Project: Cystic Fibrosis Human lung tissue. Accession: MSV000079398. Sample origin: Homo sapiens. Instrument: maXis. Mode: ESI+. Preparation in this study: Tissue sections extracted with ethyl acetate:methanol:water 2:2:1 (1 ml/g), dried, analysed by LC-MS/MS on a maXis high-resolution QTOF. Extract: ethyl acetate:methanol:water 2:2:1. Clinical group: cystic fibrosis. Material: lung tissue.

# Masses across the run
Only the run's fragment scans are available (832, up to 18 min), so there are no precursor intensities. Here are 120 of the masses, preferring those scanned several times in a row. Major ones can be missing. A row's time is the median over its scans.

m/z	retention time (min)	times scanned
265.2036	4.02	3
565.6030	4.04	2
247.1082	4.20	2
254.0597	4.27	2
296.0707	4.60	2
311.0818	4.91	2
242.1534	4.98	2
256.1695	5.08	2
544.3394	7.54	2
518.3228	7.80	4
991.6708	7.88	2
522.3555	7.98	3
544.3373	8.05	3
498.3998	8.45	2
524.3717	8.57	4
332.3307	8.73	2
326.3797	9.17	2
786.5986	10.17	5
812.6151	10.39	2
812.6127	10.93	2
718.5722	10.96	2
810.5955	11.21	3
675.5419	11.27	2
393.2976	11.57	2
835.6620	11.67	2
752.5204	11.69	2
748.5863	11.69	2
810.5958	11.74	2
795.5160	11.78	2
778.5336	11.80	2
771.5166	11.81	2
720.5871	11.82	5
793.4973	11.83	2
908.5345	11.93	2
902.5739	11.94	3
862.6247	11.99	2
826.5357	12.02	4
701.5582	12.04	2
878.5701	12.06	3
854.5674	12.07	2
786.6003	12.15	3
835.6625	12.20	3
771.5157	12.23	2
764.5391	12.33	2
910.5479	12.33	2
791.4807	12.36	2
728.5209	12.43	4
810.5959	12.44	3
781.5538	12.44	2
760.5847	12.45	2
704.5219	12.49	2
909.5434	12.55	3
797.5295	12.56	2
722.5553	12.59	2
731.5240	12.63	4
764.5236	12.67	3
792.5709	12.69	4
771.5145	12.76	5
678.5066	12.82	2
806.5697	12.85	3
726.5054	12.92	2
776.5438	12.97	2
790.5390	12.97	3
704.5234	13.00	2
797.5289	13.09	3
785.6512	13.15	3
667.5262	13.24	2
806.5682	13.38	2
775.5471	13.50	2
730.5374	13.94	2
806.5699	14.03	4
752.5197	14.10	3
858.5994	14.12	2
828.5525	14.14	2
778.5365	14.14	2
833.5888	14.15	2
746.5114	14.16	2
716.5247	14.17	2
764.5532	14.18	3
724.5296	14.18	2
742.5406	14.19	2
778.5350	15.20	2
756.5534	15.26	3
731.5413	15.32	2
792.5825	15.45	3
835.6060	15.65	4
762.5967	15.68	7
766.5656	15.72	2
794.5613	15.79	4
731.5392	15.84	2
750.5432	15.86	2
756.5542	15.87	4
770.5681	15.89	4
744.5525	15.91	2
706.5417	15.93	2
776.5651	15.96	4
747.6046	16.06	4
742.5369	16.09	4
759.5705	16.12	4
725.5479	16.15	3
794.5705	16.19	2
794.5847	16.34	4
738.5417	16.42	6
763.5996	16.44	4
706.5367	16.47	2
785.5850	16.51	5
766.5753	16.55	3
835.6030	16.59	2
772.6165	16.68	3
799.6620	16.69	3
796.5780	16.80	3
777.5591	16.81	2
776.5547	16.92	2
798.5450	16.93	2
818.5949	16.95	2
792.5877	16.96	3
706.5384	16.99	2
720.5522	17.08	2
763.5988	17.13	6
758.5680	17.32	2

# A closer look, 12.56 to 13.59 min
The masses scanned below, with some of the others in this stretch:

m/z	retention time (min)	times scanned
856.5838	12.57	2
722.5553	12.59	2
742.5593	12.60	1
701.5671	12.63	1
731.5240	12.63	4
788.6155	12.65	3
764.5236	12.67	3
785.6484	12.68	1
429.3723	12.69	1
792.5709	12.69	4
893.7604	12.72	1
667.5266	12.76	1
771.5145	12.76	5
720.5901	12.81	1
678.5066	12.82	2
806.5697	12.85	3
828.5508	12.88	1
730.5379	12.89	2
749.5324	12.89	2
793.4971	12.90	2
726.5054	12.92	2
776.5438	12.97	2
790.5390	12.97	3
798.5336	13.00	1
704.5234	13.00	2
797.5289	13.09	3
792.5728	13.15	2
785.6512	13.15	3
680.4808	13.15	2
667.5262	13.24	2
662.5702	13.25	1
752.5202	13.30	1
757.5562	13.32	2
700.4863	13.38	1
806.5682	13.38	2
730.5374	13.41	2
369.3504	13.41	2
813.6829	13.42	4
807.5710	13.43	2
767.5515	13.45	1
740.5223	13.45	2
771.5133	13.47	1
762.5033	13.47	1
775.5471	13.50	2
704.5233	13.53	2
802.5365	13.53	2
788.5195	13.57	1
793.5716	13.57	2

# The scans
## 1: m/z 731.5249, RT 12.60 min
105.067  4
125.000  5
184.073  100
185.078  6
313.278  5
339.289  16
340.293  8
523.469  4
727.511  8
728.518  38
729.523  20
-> Tentative composition C39H76N2O8P+.

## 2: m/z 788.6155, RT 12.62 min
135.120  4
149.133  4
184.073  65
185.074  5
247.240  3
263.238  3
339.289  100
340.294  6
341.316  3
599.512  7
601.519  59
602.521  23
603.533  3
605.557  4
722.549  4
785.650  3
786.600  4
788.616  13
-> Likely formula C44H86NO8P ([M+H]+, ion C44H87NO8P+). Confidence 0.84.
Fragment ions:
  m/z 788.616 C44H87NO8P+ precursor
  m/z 722.549 C42H77NO6P+
  m/z 599.512 C36H72O4P+
  m/z 339.289 C21H39O3+
  m/z 149.133 C11H17+

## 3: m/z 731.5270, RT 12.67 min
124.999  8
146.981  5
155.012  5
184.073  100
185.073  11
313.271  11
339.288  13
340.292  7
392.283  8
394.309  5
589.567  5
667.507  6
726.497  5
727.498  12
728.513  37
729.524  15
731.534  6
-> Tentative composition C39H76N2O8P+.
Fragment ions:
  m/z 731.534 C39H76N2O8P+ precursor
  m/z 589.567 C38H73N2O2+
  m/z 313.271 C19H37O3+

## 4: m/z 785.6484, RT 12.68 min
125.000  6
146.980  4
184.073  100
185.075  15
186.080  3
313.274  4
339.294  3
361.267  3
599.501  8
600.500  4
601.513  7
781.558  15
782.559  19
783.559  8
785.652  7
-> Likely the lipid SM 40:2;O2 (C45H89N2O6P, [M+H]+). Confidence 0.86.

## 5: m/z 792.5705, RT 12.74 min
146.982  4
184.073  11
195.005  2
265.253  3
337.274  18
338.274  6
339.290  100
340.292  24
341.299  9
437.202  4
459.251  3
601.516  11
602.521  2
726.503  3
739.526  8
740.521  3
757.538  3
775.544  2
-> Likely formula C42H79O10P ([M+NH4]+, ion C42H83NO10P+). Confidence 0.88. Likely class: Glycerophospholipids.
Fragment ions:
  m/z 739.526 C42H76O8P+ (loss of 2 H2O + NH3)
  m/z 339.290 C21H39O3+
  m/z 337.274 C21H37O3+

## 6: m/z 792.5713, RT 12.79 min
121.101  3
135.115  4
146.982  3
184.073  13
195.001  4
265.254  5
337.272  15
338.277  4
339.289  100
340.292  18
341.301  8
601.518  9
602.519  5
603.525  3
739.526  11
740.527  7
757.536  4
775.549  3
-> Likely formula C42H79O10P ([M+NH4]+, ion C42H83NO10P+). Confidence 0.89.
Fragment ions:
  m/z 740.527 C41H75NO8P+
  m/z 739.526 C42H76O8P+ (loss of 2 H2O + NH3)
  m/z 601.518 C39H69O4+
  m/z 339.289 C21H39O3+
  m/z 337.272 C21H37O3+
  m/z 265.254 C18H33O+

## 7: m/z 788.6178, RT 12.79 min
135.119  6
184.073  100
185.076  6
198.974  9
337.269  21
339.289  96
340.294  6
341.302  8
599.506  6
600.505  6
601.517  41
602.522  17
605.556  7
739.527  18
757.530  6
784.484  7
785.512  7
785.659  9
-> Likely formula C44H86NO8P ([M+H]+, ion C44H87NO8P+). Confidence 0.82.
Fragment ions:
  m/z 605.556 C39H73O4+
  m/z 600.505 C35H71NO4P+
  m/z 341.302 C21H41O3+
  m/z 339.289 C21H39O3+

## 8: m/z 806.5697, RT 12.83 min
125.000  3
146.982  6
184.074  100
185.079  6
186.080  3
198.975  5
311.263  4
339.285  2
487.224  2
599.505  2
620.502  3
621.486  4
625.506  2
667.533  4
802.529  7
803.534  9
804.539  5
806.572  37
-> Likely the lipid PC 38:6 (C46H80NO8P, [M+H]+). Confidence 0.85.

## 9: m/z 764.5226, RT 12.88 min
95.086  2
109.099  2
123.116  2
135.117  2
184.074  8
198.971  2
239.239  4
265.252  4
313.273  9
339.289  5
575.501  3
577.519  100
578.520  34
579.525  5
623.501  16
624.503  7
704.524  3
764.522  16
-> Tentative composition C43H75NO8P+. Confidence 0.56.
Fragment ions:
  m/z 764.522 C43H75NO8P+ precursor
  m/z 577.519 C37H69O4+
  m/z 339.289 C21H39O3+
  m/z 313.273 C19H37O3+
  m/z 265.252 C18H33O+
  m/z 239.239 C16H31O+

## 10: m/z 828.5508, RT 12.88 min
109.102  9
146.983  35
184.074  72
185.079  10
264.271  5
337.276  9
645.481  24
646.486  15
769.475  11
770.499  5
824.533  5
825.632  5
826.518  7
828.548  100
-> Elutes with scan 8, and the two masses fit one molecule, C46H80NO8P, as [M+H]+ there and [M+Na]+ here. The ion is then C46H80NNaO8P+.
Fragment ions:
  m/z 828.548 C46H80NNaO8P+ precursor
  m/z 769.475 C43H71NaO8P+ (loss of C3H9N)
  m/z 109.102 C8H13+

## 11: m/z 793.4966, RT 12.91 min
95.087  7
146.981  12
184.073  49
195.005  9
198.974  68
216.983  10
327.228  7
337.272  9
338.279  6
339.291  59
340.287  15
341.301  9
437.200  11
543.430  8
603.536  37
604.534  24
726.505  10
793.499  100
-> Low-mass fragments fit 95.087 C7H11+.

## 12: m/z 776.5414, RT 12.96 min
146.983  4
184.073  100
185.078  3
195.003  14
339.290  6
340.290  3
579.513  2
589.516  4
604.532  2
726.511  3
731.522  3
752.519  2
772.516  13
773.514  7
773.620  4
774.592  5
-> Tentatively the lipid PS 35:1 (C41H78NO10P, [M+H]+). This scan alone may not settle the call. Confidence 0.55.
Fragment ions:
  m/z 339.290 C21H39O3+

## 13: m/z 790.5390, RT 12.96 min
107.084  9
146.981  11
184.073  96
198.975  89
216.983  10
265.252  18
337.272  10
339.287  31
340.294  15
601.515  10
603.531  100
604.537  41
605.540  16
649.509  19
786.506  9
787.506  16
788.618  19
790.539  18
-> Unknown.

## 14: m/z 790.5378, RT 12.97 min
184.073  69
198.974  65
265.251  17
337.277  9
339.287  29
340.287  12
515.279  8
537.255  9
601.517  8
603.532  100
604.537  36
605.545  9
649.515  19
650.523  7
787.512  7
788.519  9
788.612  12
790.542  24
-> Tentative composition C45H77NO8P+. This spectrum alone may not be enough to confirm it. Confidence 0.61.
Fragment ions:
  m/z 790.542 C45H77NO8P+ precursor
  m/z 650.523 C39H73NO4P+
  m/z 515.279 C26H44O8P+
  m/z 339.287 C21H39O3+
  m/z 265.251 C18H33O+

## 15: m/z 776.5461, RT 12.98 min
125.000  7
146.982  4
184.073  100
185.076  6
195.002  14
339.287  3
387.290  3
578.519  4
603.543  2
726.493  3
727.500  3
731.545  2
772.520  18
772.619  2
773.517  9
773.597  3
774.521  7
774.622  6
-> Tentative composition C41H79NO10P+. This scan alone may not settle the call. Confidence 0.75.

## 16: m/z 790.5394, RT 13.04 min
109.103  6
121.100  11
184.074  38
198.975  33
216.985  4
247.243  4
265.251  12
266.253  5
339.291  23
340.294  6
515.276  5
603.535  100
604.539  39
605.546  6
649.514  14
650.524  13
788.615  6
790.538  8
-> Neutral losses: C2H8NO4P to 649.514. Low-mass fragments fit 109.103 C8H13+.

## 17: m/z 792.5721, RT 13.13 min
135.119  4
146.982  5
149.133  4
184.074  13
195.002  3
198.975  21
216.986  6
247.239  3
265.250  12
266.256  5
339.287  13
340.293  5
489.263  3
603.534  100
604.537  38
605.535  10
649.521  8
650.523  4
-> Tentative composition C42H83NO10P+. This scan alone may not settle the call. Confidence 0.74.
Fragment ions:
  m/z 605.535 C35H73O7+
  m/z 603.534 C39H71O4+
  m/z 339.287 C21H39O3+
  m/z 265.250 C18H33O+

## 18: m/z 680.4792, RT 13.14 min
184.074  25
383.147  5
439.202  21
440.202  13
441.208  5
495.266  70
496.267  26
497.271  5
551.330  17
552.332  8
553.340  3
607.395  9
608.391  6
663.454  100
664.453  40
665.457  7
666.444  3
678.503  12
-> Tentative composition C42H67NO4P+. Confidence 0.86.
Fragment ions:
  m/z 664.453 C41H63NO4P+ (loss of CH4)
  m/z 663.454 C42H64O4P+ (loss of NH3)
  m/z 608.391 C37H55NO4P+ (loss of C5H12)
  m/z 607.395 C38H56O4P+ (loss of C4H11N)
  m/z 551.330 C34H48O4P+
  m/z 495.266 C30H40O4P+
  m/z 440.202 C25H31NO4P+
  m/z 439.202 C26H32O4P+

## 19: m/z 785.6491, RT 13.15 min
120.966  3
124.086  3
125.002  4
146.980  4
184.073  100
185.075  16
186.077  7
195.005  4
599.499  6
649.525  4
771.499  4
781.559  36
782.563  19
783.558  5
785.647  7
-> Likely the lipid SM 40:2;O2 (C45H89N2O6P, [M+H]+). Confidence 0.84.

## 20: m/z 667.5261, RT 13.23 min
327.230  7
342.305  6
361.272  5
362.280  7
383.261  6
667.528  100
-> Tentative composition C41H72NaO5+.

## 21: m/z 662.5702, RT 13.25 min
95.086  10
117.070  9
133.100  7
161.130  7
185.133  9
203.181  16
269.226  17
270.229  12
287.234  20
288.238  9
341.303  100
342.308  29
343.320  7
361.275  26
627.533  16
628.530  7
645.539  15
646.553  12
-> The fragments point to diacylglycerol: DG 18:0_20:4, C41H72O5, [M+NH4]+.
Fragment ions:
  m/z 645.539 C41H73O5+ (loss of NH3)
  m/z 628.530 C40H70NO4+
  m/z 627.533 C41H71O4+ (loss of H2O + NH3)
  m/z 361.275 C23H37O3+
  m/z 343.320 C21H43O3+
  m/z 341.303 C21H41O3+
  m/z 287.234 C20H31O+
  m/z 269.226 C20H29+
  m/z 203.181 C15H23+
  m/z 185.133 C14H17+
  m/z 133.100 C10H13+
  m/z 117.070 C9H9+
  m/z 95.086 C7H11+

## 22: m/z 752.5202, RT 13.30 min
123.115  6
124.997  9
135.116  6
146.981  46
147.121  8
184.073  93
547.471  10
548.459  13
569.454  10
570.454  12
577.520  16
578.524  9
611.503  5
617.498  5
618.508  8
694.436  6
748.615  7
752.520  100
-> Tentative composition C42H75NO8P+. Confidence 0.51.
Fragment ions:
  m/z 752.520 C42H75NO8P+ precursor
  m/z 618.508 C38H68NO5+
  m/z 611.503 C40H67O4+
  m/z 577.520 C37H69O4+
  m/z 547.471 C35H63O4+
  m/z 135.116 C10H15+
  m/z 123.115 C9H15+

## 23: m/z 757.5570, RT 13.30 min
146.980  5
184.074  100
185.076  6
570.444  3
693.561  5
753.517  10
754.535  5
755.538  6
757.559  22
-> Likely the lipid PC 34:3 (C42H78NO8P, [M+H]+). What was isolated is the M+1 isotope of that ion. Confidence 0.74.

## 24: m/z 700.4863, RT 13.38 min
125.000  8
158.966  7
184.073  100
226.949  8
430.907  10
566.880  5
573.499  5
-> Tentatively the lipid PC 30:3 (C38H70NO8P, [M+H]+). Confidence 0.67.

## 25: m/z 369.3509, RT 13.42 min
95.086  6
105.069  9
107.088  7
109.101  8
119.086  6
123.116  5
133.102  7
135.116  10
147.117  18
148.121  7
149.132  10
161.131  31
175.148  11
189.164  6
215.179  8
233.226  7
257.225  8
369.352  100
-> The ion is C27H45+. Confidence 1.00. Likely class: Steroids and steroid derivatives.
Fragment ions:
  m/z 369.352 C27H45+ precursor
  m/z 257.225 C19H29+
  m/z 233.226 C17H29+
  m/z 215.179 C16H23+
  m/z 189.164 C14H21+
  m/z 175.148 C13H19+
  m/z 161.131 C12H17+
  m/z 149.132 C11H17+
  m/z 147.117 C11H15+
  m/z 135.116 C10H15+
  m/z 133.102 C10H13+
  m/z 123.116 C9H15+
  m/z 119.086 C9H11+
  m/z 109.101 C8H13+
  m/z 105.069 C8H9+
  m/z 95.086 C7H11+

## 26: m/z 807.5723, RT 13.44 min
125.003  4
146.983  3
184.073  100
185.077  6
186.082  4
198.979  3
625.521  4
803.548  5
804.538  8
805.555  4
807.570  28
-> Likely the lipid PC 38:6 (C46H80NO8P, [M+H]+). What was isolated is the M+1 isotope of that ion. Confidence 0.84.

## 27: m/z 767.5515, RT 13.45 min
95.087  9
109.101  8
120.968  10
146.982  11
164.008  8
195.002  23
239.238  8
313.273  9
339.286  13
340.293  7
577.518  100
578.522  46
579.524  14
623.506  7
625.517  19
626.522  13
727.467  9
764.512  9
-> Low-mass fragments fit 109.101 C8H13+, 95.087 C7H11+.

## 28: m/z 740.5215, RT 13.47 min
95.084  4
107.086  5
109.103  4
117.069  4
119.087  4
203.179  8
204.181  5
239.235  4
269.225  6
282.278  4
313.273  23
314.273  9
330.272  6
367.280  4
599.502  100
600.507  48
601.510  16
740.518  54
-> Tentatively the lipid PE 36:4 (C41H74NO8P, [M+H]+). Confidence 0.55.
Fragment ions:
  m/z 740.518 C41H75NO8P+ precursor
  m/z 599.502 C39H67O4+
  m/z 313.273 C19H37O3+
  m/z 269.225 C20H29+
  m/z 203.179 C15H23+
  m/z 119.087 C9H11+
  m/z 117.069 C9H9+
  m/z 107.086 C8H11+

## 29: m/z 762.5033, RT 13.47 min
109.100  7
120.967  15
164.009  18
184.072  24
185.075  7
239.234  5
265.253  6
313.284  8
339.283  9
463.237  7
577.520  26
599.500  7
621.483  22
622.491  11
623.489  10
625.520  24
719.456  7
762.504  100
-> Appears at about the same time as scan 28, and together they fit one molecule, C41H74NO8P, as [M+H]+ there and [M+Na]+ here. The ion is then C41H74NNaO8P+.
Fragment ions:
  m/z 762.504 C41H74NNaO8P+ precursor
  m/z 719.456 C39H69NaO8P+ (loss of C2H5N)
  m/z 625.520 C39H70NaO4+
  m/z 621.483 C39H66NaO4+
  m/z 265.253 C18H33O+
  m/z 164.009 C2H8NNaO4P+
  m/z 120.967 C2H2O4P+

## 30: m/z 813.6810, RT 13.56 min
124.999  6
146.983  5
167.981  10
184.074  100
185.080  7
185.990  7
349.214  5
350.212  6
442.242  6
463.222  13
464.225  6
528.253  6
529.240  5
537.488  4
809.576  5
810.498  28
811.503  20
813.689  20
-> Tentatively the lipid SM 42:2;O2 (C47H93N2O6P, [M+H]+). Confidence 0.59.

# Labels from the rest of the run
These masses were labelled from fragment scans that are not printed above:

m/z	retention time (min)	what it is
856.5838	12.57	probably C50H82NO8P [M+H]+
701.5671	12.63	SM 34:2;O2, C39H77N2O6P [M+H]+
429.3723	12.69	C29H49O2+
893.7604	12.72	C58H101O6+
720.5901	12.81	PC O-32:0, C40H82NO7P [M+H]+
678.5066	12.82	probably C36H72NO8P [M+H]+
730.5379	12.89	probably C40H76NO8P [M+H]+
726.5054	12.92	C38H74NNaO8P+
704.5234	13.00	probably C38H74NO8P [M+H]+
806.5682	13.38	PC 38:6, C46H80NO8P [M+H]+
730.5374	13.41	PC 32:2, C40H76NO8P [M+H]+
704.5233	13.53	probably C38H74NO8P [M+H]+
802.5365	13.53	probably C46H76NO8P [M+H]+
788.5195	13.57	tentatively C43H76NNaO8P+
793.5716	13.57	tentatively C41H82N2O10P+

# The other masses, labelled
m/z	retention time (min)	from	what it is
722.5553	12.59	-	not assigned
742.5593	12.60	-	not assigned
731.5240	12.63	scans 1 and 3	tentatively C39H76N2O8P+
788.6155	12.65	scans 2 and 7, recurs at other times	probably C44H86NO8P [M+H]+ (perhaps background, or a peak's tail)
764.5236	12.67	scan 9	tentatively C43H75NO8P+
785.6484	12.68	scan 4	likely SM 40:2;O2, C45H89N2O6P [M+H]+
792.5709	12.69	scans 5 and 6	probably C42H79O10P [M+NH4]+
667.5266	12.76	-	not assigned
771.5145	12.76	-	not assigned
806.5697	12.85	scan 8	likely PC 38:6, C46H80NO8P [M+H]+
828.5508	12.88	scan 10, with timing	probably [M+Na]+ of the molecule that gives 806.5697 (likely PC 38:6)
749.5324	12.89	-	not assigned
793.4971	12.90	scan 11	not assigned
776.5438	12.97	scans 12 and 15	tentatively PS 35:1, C41H78NO10P [M+H]+
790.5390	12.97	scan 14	tentatively C45H77NO8P+
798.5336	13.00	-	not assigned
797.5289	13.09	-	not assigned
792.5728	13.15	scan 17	tentatively C42H83NO10P+
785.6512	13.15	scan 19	likely SM 40:2;O2, C45H89N2O6P [M+H]+
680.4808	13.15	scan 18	tentatively C42H67NO4P+
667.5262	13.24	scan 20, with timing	probably [M+Na]+ of the molecule that gives 662.5702 (DG 18:0_20:4)
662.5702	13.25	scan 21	DG 18:0_20:4, C41H72O5 [M+NH4]+
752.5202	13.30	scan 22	tentatively C42H75NO8P+
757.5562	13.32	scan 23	perhaps an isotope peak of C42H79NO8P+
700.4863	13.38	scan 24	tentatively PC 30:3, C38H70NO8P [M+H]+
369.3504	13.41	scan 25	C27H45+
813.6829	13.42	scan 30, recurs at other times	tentatively SM 42:2;O2, C47H93N2O6P [M+H]+ (perhaps background, or a peak's tail)
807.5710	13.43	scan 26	perhaps an isotope peak of C46H81NO8P+
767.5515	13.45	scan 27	not assigned
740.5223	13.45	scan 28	tentatively PE 36:4, C41H74NO8P [M+H]+
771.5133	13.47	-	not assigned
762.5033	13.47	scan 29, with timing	probably [M+Na]+ of the molecule that gives 740.5223 (tentatively PE 36:4)
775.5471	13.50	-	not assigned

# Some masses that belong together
- At 12.85 min, 2 masses probably come from one molecule, likely PC 38:6 (C46H80NO8P): 806.5697 [M+H]+ and 828.5508 [M+Na]+.
- At 13.25 min, 2 masses probably come from one molecule, DG 18:0_20:4 (C41H72O5): 662.5702 [M+NH4]+ and 667.5262 [M+Na]+.
- At 13.45 min, 2 masses probably come from one molecule, tentatively PE 36:4 (C41H74NO8P): 740.5223 [M+H]+ and 762.5033 [M+Na]+.